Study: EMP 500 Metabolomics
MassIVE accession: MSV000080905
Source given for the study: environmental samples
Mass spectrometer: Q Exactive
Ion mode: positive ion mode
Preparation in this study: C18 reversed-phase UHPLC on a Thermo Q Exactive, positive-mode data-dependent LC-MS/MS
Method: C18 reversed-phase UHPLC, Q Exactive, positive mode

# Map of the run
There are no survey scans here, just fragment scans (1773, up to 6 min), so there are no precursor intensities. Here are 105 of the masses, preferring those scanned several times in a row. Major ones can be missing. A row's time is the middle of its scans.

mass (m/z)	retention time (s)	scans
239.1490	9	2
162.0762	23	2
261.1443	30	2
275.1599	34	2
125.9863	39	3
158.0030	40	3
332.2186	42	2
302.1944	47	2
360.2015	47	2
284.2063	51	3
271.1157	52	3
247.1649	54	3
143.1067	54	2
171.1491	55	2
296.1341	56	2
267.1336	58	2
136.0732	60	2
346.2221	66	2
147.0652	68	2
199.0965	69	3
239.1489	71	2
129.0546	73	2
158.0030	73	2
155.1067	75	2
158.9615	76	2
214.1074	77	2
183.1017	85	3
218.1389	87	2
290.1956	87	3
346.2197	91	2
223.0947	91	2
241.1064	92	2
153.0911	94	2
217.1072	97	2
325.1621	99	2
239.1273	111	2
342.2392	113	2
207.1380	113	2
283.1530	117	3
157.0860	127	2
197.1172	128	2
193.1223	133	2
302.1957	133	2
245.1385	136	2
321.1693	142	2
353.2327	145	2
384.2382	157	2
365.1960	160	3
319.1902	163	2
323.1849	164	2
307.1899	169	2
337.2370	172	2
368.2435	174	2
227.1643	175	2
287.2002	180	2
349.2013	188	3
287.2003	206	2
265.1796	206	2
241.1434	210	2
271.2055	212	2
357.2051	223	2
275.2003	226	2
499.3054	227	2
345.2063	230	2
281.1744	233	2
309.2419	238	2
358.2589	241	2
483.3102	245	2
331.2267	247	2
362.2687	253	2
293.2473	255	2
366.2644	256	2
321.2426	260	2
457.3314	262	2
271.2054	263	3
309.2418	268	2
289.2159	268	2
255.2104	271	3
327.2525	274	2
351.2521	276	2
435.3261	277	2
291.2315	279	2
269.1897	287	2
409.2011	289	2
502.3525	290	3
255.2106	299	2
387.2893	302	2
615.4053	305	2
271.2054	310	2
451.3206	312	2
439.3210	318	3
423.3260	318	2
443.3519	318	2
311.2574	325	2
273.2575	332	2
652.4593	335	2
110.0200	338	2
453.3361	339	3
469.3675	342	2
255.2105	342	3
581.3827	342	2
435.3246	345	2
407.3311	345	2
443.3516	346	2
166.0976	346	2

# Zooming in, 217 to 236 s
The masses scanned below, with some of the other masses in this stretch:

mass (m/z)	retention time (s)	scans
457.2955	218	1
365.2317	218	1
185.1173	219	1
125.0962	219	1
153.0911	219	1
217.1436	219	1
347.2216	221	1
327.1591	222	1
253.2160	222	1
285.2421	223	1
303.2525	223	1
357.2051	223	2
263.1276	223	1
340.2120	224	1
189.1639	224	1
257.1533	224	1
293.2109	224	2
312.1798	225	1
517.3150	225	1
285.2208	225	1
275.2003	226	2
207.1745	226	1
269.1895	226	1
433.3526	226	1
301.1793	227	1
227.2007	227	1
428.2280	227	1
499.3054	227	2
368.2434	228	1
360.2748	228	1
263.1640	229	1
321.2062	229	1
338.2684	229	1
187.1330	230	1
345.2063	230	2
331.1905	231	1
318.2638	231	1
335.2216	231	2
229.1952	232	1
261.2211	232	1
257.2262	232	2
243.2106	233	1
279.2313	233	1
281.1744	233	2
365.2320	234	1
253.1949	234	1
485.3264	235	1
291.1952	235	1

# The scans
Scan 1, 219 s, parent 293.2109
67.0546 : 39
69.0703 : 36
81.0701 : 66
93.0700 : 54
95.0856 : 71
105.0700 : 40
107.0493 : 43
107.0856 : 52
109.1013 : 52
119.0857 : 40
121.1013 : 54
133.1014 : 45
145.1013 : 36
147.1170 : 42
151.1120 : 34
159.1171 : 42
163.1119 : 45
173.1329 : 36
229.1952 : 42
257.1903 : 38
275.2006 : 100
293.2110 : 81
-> The ion is C18H29O3+. Confidence 1.00.
Annotated peaks:
293.2110: C18H29O3+ (precursor)
275.2006: C18H27O2+ (H2O lost)
257.1903: C18H25O+ (2 H2O lost)
229.1952: C17H25+ (CH2O2 + H2O lost)
163.1119: C11H15O+
151.1120: C10H15O+
119.0857: C9H11+
109.1013: C8H13+
107.0856: C8H11+
107.0493: C7H7O+
105.0700: C8H9+
95.0856: C7H11+
93.0700: C7H9+
81.0701: C6H9+
69.0703: C5H9+
67.0546: C5H7+

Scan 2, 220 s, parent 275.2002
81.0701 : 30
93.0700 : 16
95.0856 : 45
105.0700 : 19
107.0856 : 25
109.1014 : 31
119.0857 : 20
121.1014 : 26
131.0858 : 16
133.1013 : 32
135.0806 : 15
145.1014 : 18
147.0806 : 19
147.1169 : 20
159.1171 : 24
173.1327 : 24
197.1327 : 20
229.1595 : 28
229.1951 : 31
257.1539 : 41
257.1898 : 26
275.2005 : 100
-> The ion is C18H27O2+. Confidence 1.00.
Annotated peaks:
275.2005: C18H27O2+ (precursor)
257.1898: C18H25O+ (H2O lost)
229.1951: C17H25+ (CH2O2 lost)
229.1595: C16H21O+ (C2H6O lost)
197.1327: C15H17+
147.0806: C10H11O+
135.0806: C9H11O+
119.0857: C9H11+
109.1014: C8H13+
107.0856: C8H11+
105.0700: C8H9+
95.0856: C7H11+
93.0700: C7H9+
81.0701: C6H9+

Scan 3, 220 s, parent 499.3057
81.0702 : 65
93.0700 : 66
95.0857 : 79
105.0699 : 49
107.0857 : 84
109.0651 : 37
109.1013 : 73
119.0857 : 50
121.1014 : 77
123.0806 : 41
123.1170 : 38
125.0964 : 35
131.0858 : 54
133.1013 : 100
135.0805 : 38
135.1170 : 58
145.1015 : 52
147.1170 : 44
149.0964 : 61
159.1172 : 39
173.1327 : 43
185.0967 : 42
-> Tentative composition C30H43O6+. Confidence 0.82.
Annotated peaks:
185.0967: C13H13O+
135.0805: C9H11O+
125.0964: C8H13O+
123.0806: C8H11O+
119.0857: C9H11+
109.1013: C8H13+
109.0651: C7H9O+
107.0857: C8H11+
105.0699: C8H9+
95.0857: C7H11+
93.0700: C7H9+
81.0702: C6H9+

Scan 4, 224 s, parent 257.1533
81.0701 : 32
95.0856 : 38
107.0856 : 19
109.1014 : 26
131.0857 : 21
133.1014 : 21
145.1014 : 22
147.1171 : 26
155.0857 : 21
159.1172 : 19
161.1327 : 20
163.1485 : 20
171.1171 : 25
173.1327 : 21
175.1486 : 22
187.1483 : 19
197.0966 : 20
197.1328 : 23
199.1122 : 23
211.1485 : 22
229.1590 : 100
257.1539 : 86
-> The ion is C17H21O2+. Confidence 0.99.
Annotated peaks:
257.1539: C17H21O2+ (precursor)
229.1590: C16H21O+ (CO lost)
211.1485: C16H19+ (CH2O2 lost)
199.1122: C14H15O+ (C3H6O lost)
197.1328: C15H17+ (C2H4O2 lost)
197.0966: C14H13O+ (C3H8O lost)
187.1483: C14H19+ (C3H2O2 lost)
175.1486: C13H19+ (C4H2O2 lost)
171.1171: C13H15+ (C4H6O2 lost)
161.1327: C12H17+ (C5H4O2 lost)
155.0857: C12H11+
109.1014: C8H13+
107.0856: C8H11+
95.0856: C7H11+
81.0701: C6H9+

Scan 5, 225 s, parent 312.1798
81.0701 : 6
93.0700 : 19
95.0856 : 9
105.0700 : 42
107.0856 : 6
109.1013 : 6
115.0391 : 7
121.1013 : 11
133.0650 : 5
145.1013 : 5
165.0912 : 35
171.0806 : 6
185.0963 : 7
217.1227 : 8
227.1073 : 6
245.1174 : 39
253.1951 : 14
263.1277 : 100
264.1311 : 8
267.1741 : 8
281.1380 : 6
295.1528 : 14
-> Ion C16H26NO5+, likely [M+NH4]+ of C16H22O5; structure open. Confidence 0.99.
Annotated peaks:
281.1380: C15H21O5+ (CH5N lost)
263.1277: C15H19O4+
245.1174: C15H17O3+
227.1073: C15H15O2+
217.1227: C14H17O2+
185.0963: C13H13O+
171.0806: C12H11O+
165.0912: C10H13O2+
133.0650: C9H9O+
115.0391: C5H7O3+
109.1013: C8H13+
107.0856: C8H11+
105.0700: C8H9+
95.0856: C7H11+
93.0700: C7H9+
81.0701: C6H9+

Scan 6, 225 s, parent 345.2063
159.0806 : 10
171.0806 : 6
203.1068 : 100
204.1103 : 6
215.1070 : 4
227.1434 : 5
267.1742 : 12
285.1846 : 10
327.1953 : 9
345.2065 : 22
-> The ion is C21H29O4+. Confidence 1.00.
Annotated peaks:
345.2065: C21H29O4+ (precursor)
327.1953: C21H27O3+ (H2O lost)
285.1846: C19H25O2+ (C2H4O2 lost)
267.1742: C19H23O+ (C2H6O3 lost)
227.1434: C16H19O+
215.1070: C14H15O2+
203.1068: C13H15O2+
171.0806: C12H11O+
159.0806: C11H11O+

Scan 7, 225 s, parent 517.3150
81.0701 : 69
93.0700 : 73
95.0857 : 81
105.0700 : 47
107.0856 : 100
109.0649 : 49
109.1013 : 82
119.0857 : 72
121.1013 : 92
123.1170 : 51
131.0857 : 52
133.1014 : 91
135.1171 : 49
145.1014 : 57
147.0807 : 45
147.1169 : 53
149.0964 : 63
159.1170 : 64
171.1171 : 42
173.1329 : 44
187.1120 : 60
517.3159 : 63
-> Tentative composition C30H45O7+. This ion alone may not settle the call. Confidence 0.78.
Annotated peaks:
517.3159: C30H45O7+ (precursor)
187.1120: C13H15O+
171.1171: C13H15+
147.0807: C10H11O+
119.0857: C9H11+
109.1013: C8H13+
109.0649: C7H9O+
107.0856: C8H11+
105.0700: C8H9+
95.0857: C7H11+
93.0700: C7H9+
81.0701: C6H9+

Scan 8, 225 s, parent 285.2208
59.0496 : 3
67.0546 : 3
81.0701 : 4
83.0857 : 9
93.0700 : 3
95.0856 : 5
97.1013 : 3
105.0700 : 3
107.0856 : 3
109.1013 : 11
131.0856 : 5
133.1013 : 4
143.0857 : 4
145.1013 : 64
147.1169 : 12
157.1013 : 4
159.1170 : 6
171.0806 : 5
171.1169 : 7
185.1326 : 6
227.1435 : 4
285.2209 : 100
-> The ion is C20H29O+. Confidence 1.00.
Annotated peaks:
285.2209: C20H29O+ (precursor)
227.1435: C16H19O+ (C4H10 lost)
185.1326: C14H17+
171.1169: C13H15+
171.0806: C12H11O+
157.1013: C12H13+
143.0857: C11H11+
109.1013: C8H13+
107.0856: C8H11+
105.0700: C8H9+
97.1013: C7H13+
95.0856: C7H11+
93.0700: C7H9+
83.0857: C6H11+
81.0701: C6H9+
67.0546: C5H7+
59.0496: C3H7O+

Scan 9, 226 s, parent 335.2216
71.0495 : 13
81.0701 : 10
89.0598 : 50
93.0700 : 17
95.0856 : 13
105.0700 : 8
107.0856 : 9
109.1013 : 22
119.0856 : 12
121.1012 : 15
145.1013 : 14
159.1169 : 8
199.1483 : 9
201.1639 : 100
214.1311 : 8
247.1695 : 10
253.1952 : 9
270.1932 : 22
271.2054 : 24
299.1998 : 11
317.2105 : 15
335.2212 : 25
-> The ion is C20H31O4+. Confidence 1.00.
Annotated peaks:
335.2212: C20H31O4+ (precursor)
317.2105: C20H29O3+ (H2O lost)
299.1998: C20H27O2+ (2 H2O lost)
271.2054: C19H27O+ (CH2O2 + H2O lost)
253.1952: C19H25+
247.1695: C16H23O2+ (C4H8O2 lost)
201.1639: C15H21+
199.1483: C15H19+
119.0856: C9H11+
109.1013: C8H13+
107.0856: C8H11+
105.0700: C8H9+
95.0856: C7H11+
93.0700: C7H9+
81.0701: C6H9+
71.0495: C4H7O+

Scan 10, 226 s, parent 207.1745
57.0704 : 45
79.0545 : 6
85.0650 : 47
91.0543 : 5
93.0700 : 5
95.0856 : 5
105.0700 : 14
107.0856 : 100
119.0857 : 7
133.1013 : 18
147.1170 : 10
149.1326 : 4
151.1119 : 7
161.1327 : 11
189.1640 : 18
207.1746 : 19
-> The ion is C14H23O+. Confidence 1.00.
Annotated peaks:
207.1746: C14H23O+ (precursor)
189.1640: C14H21+ (H2O lost)
161.1327: C12H17+ (C2H6O lost)
151.1119: C10H15O+ (C4H8 lost)
149.1326: C11H17+ (C3H6O lost)
119.0857: C9H11+ (C5H12O lost)
107.0856: C8H11+
105.0700: C8H9+
95.0856: C7H11+
93.0700: C7H9+
91.0543: C7H7+
85.0650: C5H9O+
79.0545: C6H7+
57.0704: C4H9+

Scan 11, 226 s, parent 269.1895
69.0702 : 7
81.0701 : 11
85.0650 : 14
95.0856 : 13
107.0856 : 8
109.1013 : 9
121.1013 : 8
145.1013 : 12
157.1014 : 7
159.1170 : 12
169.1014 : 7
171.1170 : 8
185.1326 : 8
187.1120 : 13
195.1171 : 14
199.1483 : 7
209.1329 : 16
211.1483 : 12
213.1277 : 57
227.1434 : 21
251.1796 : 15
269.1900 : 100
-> The ion is C19H25O+. Confidence 1.00.
Annotated peaks:
269.1900: C19H25O+ (precursor)
251.1796: C19H23+ (H2O lost)
227.1434: C16H19O+ (C3H6 lost)
213.1277: C15H17O+ (C4H8 lost)
211.1483: C16H19+ (C3H6O lost)
209.1329: C16H17+ (C3H8O lost)
199.1483: C15H19+ (C4H6O lost)
195.1171: C15H15+ (C4H10O lost)
187.1120: C13H15O+ (C6H10 lost)
185.1326: C14H17+ (C5H8O lost)
171.1170: C13H15+ (C6H10O lost)
169.1014: C13H13+
157.1014: C12H13+
109.1013: C8H13+
107.0856: C8H11+
95.0856: C7H11+
85.0650: C5H9O+
81.0701: C6H9+
69.0702: C5H9+

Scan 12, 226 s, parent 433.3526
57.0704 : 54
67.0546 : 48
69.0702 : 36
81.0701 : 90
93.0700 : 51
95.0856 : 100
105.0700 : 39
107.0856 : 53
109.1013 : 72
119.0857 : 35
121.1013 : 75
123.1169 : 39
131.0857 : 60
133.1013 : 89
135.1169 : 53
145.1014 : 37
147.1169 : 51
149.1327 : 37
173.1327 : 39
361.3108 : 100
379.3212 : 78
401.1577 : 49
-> Ion C24H49O6+, likely [M+H]+ of C24H48O6; structure open. Confidence 0.74.
Annotated peaks:
379.3212: C24H43O3+ (3 H2O lost)
361.3108: C24H41O2+
149.1327: C11H17+
119.0857: C9H11+
109.1013: C8H13+
107.0856: C8H11+
105.0700: C8H9+
95.0856: C7H11+
93.0700: C7H9+
81.0701: C6H9+
69.0702: C5H9+
67.0546: C5H7+
57.0704: C4H9+
Chance of each structure for C24H48O6 [M+H]+:
6% CCCCCCCC(O)C(O)CCC(O)C(O)CCCCCCCCCCC(=O)O (in silico)
4% Tetrasclerol F, CCCCCCCCCC(O)C(O)CCC(O)C(O)CCCCCCCCC(=O)O
90% none of these

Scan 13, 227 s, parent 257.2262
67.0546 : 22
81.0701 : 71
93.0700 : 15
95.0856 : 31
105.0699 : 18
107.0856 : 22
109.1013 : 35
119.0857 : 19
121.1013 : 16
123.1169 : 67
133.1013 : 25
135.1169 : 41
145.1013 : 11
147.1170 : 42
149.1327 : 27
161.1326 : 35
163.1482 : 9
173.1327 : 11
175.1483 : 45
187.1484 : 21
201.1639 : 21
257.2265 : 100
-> The ion is C19H29+. Confidence 1.00.
Annotated peaks:
257.2265: C19H29+ (precursor)
201.1639: C15H21+ (C4H8 lost)
187.1484: C14H19+ (C5H10 lost)
175.1483: C13H19+ (C6H10 lost)
163.1482: C12H19+ (C7H10 lost)
161.1326: C12H17+ (C7H12 lost)
149.1327: C11H17+
119.0857: C9H11+
109.1013: C8H13+
107.0856: C8H11+
105.0699: C8H9+
95.0856: C7H11+
93.0700: C7H9+
81.0701: C6H9+
67.0546: C5H7+

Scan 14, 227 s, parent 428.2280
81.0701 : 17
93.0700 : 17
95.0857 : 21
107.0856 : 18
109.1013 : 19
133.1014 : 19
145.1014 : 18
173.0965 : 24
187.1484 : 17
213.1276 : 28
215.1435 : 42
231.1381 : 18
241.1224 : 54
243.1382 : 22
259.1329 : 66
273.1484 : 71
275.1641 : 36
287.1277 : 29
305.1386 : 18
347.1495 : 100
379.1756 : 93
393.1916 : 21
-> Tentative composition C21H34NO8+. Confidence 0.80.
Annotated peaks:
393.1916: C21H29O7+ (H2O + NH3 lost)
379.1756: C20H27O7+
347.1495: C19H23O6+
275.1641: C17H23O3+
231.1381: C15H19O2+
215.1435: C15H19O+
213.1276: C15H17O+
187.1484: C14H19+
173.0965: C12H13O+
109.1013: C8H13+
107.0856: C8H11+
95.0857: C7H11+
93.0700: C7H9+
81.0701: C6H9+

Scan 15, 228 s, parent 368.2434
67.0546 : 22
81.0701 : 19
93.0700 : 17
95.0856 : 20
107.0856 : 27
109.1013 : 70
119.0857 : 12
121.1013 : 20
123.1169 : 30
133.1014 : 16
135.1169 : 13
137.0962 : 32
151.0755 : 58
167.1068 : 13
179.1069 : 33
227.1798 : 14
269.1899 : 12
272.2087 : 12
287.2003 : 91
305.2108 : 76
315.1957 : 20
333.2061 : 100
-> Ion C20H34NO5+, likely [M+NH4]+ of C20H30O5; structure open. Confidence 0.99.
Annotated peaks:
333.2061: C20H29O4+ (H2O + NH3 lost)
315.1957: C20H27O3+ (2 H2O + NH3 lost)
305.2108: C19H29O3+ (CH5NO2 lost)
287.2003: C19H27O2+
269.1899: C19H25O+
227.1798: C17H23+
179.1069: C11H15O2+
167.1068: C10H15O2+
151.0755: C9H11O2+
137.0962: C9H13O+
119.0857: C9H11+
109.1013: C8H13+
107.0856: C8H11+
95.0856: C7H11+
93.0700: C7H9+
81.0701: C6H9+
67.0546: C5H7+

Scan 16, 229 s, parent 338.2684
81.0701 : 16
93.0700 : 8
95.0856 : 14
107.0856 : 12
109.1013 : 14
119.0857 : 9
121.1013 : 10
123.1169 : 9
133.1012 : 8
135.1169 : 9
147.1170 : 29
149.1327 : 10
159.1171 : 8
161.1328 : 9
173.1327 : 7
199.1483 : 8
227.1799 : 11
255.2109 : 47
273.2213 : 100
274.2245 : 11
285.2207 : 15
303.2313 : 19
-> Ion C20H36NO3+, likely [M+NH4]+ of C20H32O3; structure open. Confidence 0.96.
Annotated peaks:
303.2313: C20H31O2+ (H2O + NH3 lost)
285.2207: C20H29O+ (2 H2O + NH3 lost)
273.2213: C19H29O+
255.2109: C19H27+
227.1799: C17H23+
161.1328: C12H17+
149.1327: C11H17+
119.0857: C9H11+
109.1013: C8H13+
107.0856: C8H11+
95.0856: C7H11+
93.0700: C7H9+
81.0701: C6H9+

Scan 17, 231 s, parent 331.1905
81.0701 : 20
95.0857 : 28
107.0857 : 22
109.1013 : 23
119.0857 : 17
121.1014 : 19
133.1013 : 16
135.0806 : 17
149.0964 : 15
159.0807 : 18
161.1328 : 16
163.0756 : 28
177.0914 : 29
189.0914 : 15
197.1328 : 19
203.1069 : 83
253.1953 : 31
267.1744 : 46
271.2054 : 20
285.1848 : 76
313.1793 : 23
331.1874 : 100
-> Level 3: related to the [M+H-H2O]+ ion of 7-hydroxy-1,4a-dimethyl-9-oxo-7-propan-2-yl-2,3,4,4b,5,6,10,10a-octahydrophenanthrene-1-carboxylic acid, CC(C)C1(O)C=C2C(=O)CC3C(C)(C(=O)O)CCCC3(C)C2CC1, with +O -H2 (+13.9793 Da). 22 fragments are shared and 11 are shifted. Ion formula C20H27O4+. The scaffold is a hypothesis.
Annotated peaks:
331.1874: C20H27O4+ (precursor)
313.1793: C20H25O3+ (H2O lost)
285.1848: C19H25O2+ (CH2O2 lost)
267.1744: C19H23O+ (CH2O2 + H2O lost)
253.1953: C19H25+ (CH2O4 lost)
203.1069: C13H15O2+
197.1328: C15H17+
189.0914: C12H13O2+
177.0914: C11H13O2+
163.0756: C10H11O2+
161.1328: C12H17+
159.0807: C11H11O+
135.0806: C9H11O+
119.0857: C9H11+
109.1013: C8H13+
107.0857: C8H11+
95.0857: C7H11+
81.0701: C6H9+

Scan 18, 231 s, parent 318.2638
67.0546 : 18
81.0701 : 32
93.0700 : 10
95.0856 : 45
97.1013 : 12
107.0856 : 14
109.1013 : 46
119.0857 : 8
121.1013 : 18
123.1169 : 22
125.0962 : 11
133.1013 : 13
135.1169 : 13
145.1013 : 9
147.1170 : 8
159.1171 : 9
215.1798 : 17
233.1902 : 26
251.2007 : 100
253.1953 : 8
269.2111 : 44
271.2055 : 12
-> Ion C17H36NO4+, likely [M+NH4]+ of C17H32O4; structure open. Confidence 0.98. Likely class: Fatty Acyls.
Annotated peaks:
269.2111: C16H29O3+
251.2007: C16H27O2+
233.1902: C16H25O+
215.1798: C16H23+
125.0962: C8H13O+
119.0857: C9H11+
109.1013: C8H13+
107.0856: C8H11+
97.1013: C7H13+
95.0856: C7H11+
93.0700: C7H9+
81.0701: C6H9+
67.0546: C5H7+
Chance of each structure for C17H32O4 [M+NH4]+:
35% methyl 16-hydroxy-9-oxohexadecanoate, COC(=O)CCCCCCCC(=O)CCCCCCCO
4% methyl 16-hydroxy-8-oxohexadecanoate, COC(=O)CCCCCCC(=O)CCCCCCCCO
4% methyl 8-[3-(6-hydroxyhexyl)oxiran-2-yl]octanoate, COC(=O)CCCCCCCC1OC1CCCCCCO
57% none of these

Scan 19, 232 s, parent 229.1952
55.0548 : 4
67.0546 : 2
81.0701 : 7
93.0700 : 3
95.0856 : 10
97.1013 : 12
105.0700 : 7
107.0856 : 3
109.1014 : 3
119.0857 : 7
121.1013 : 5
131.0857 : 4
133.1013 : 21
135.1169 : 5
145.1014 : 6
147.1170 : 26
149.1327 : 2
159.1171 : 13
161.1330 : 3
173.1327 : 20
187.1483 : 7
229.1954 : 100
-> The ion is C17H25+. Confidence 0.99.
Annotated peaks:
229.1954: C17H25+ (precursor)
187.1483: C14H19+ (C3H6 lost)
161.1330: C12H17+ (C5H8 lost)
149.1327: C11H17+ (C6H8 lost)
119.0857: C9H11+
109.1014: C8H13+
107.0856: C8H11+
105.0700: C8H9+
97.1013: C7H13+
95.0856: C7H11+
93.0700: C7H9+
81.0701: C6H9+
67.0546: C5H7+
55.0548: C4H7+

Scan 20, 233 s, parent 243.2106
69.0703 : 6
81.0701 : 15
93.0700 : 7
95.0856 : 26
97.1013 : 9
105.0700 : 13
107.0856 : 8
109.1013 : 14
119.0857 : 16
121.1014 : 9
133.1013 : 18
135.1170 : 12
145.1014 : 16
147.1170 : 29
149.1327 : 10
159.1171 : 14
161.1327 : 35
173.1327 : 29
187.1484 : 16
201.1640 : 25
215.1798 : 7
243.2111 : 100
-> The ion is C18H27+. Confidence 1.00.
Annotated peaks:
243.2111: C18H27+ (precursor)
215.1798: C16H23+ (C2H4 lost)
201.1640: C15H21+ (C3H6 lost)
187.1484: C14H19+ (C4H8 lost)
161.1327: C12H17+ (C6H10 lost)
149.1327: C11H17+ (C7H10 lost)
119.0857: C9H11+
109.1013: C8H13+
107.0856: C8H11+
105.0700: C8H9+
97.1013: C7H13+
95.0856: C7H11+
93.0700: C7H9+
81.0701: C6H9+
69.0703: C5H9+

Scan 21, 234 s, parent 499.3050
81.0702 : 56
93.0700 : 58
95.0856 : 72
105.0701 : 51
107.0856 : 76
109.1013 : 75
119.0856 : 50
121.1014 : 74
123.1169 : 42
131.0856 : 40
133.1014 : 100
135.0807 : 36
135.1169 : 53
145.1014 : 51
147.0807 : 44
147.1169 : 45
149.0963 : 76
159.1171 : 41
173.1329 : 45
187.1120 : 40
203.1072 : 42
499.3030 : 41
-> The ion is C30H43O6+. Confidence 0.99.
Annotated peaks:
499.3030: C30H43O6+ (precursor)
203.1072: C13H15O2+
187.1120: C13H15O+
147.0807: C10H11O+
135.0807: C9H11O+
119.0856: C9H11+
109.1013: C8H13+
107.0856: C8H11+
105.0701: C8H9+
95.0856: C7H11+
93.0700: C7H9+
81.0702: C6H9+

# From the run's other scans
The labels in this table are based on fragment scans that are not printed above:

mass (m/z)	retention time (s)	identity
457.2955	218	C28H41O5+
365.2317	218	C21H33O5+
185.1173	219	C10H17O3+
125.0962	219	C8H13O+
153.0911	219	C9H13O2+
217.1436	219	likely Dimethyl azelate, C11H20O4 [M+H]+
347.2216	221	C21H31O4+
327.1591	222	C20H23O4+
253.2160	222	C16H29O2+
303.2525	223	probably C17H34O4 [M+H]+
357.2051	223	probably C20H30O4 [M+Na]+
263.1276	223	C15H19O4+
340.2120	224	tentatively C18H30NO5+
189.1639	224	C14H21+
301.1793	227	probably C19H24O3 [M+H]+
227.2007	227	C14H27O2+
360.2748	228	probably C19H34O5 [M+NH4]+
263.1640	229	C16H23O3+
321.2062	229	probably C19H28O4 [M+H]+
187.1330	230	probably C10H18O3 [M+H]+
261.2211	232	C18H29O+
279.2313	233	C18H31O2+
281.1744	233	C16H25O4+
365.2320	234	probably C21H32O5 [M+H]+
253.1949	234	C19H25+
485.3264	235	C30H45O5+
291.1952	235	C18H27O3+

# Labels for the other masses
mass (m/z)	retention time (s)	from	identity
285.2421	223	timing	probably [M+H-H2O]+ of the molecule that gives 303.2525 (C17H34O4)
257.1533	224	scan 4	C17H21O2+
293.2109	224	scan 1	C18H29O3+
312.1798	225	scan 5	probably C16H22O5 [M+NH4]+
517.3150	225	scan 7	tentatively C30H45O7+
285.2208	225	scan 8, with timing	probably [M+H-2H2O]+ of the molecule that gives 338.2684 (C20H32O3)
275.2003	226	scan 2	C18H27O2+
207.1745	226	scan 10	C14H23O+
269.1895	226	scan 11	C19H25O+
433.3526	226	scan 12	probably C24H48O6 [M+H]+
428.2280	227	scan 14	tentatively C21H34NO8+
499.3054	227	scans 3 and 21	tentatively C30H43O6+
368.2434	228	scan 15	probably C20H30O5 [M+NH4]+
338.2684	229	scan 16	probably C20H32O3 [M+NH4]+
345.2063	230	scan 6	C21H29O4+
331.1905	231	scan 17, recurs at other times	C20H27O4+ (perhaps background, or a peak's tail)
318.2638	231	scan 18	probably C17H32O4 [M+NH4]+
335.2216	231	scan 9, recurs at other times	C20H31O4+ (perhaps background, or a peak's tail)
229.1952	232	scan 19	C17H25+
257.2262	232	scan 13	C19H29+
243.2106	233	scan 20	C18H27+

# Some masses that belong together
- At 223 s, 2 masses probably come from one molecule, C17H34O4: 303.2525 [M+H]+ and 285.2421 [M+H-H2O]+.
- At 229 s, 2 masses probably come from one molecule, C20H32O3: 338.2684 [M+NH4]+ and 285.2208 [M+H-2H2O]+.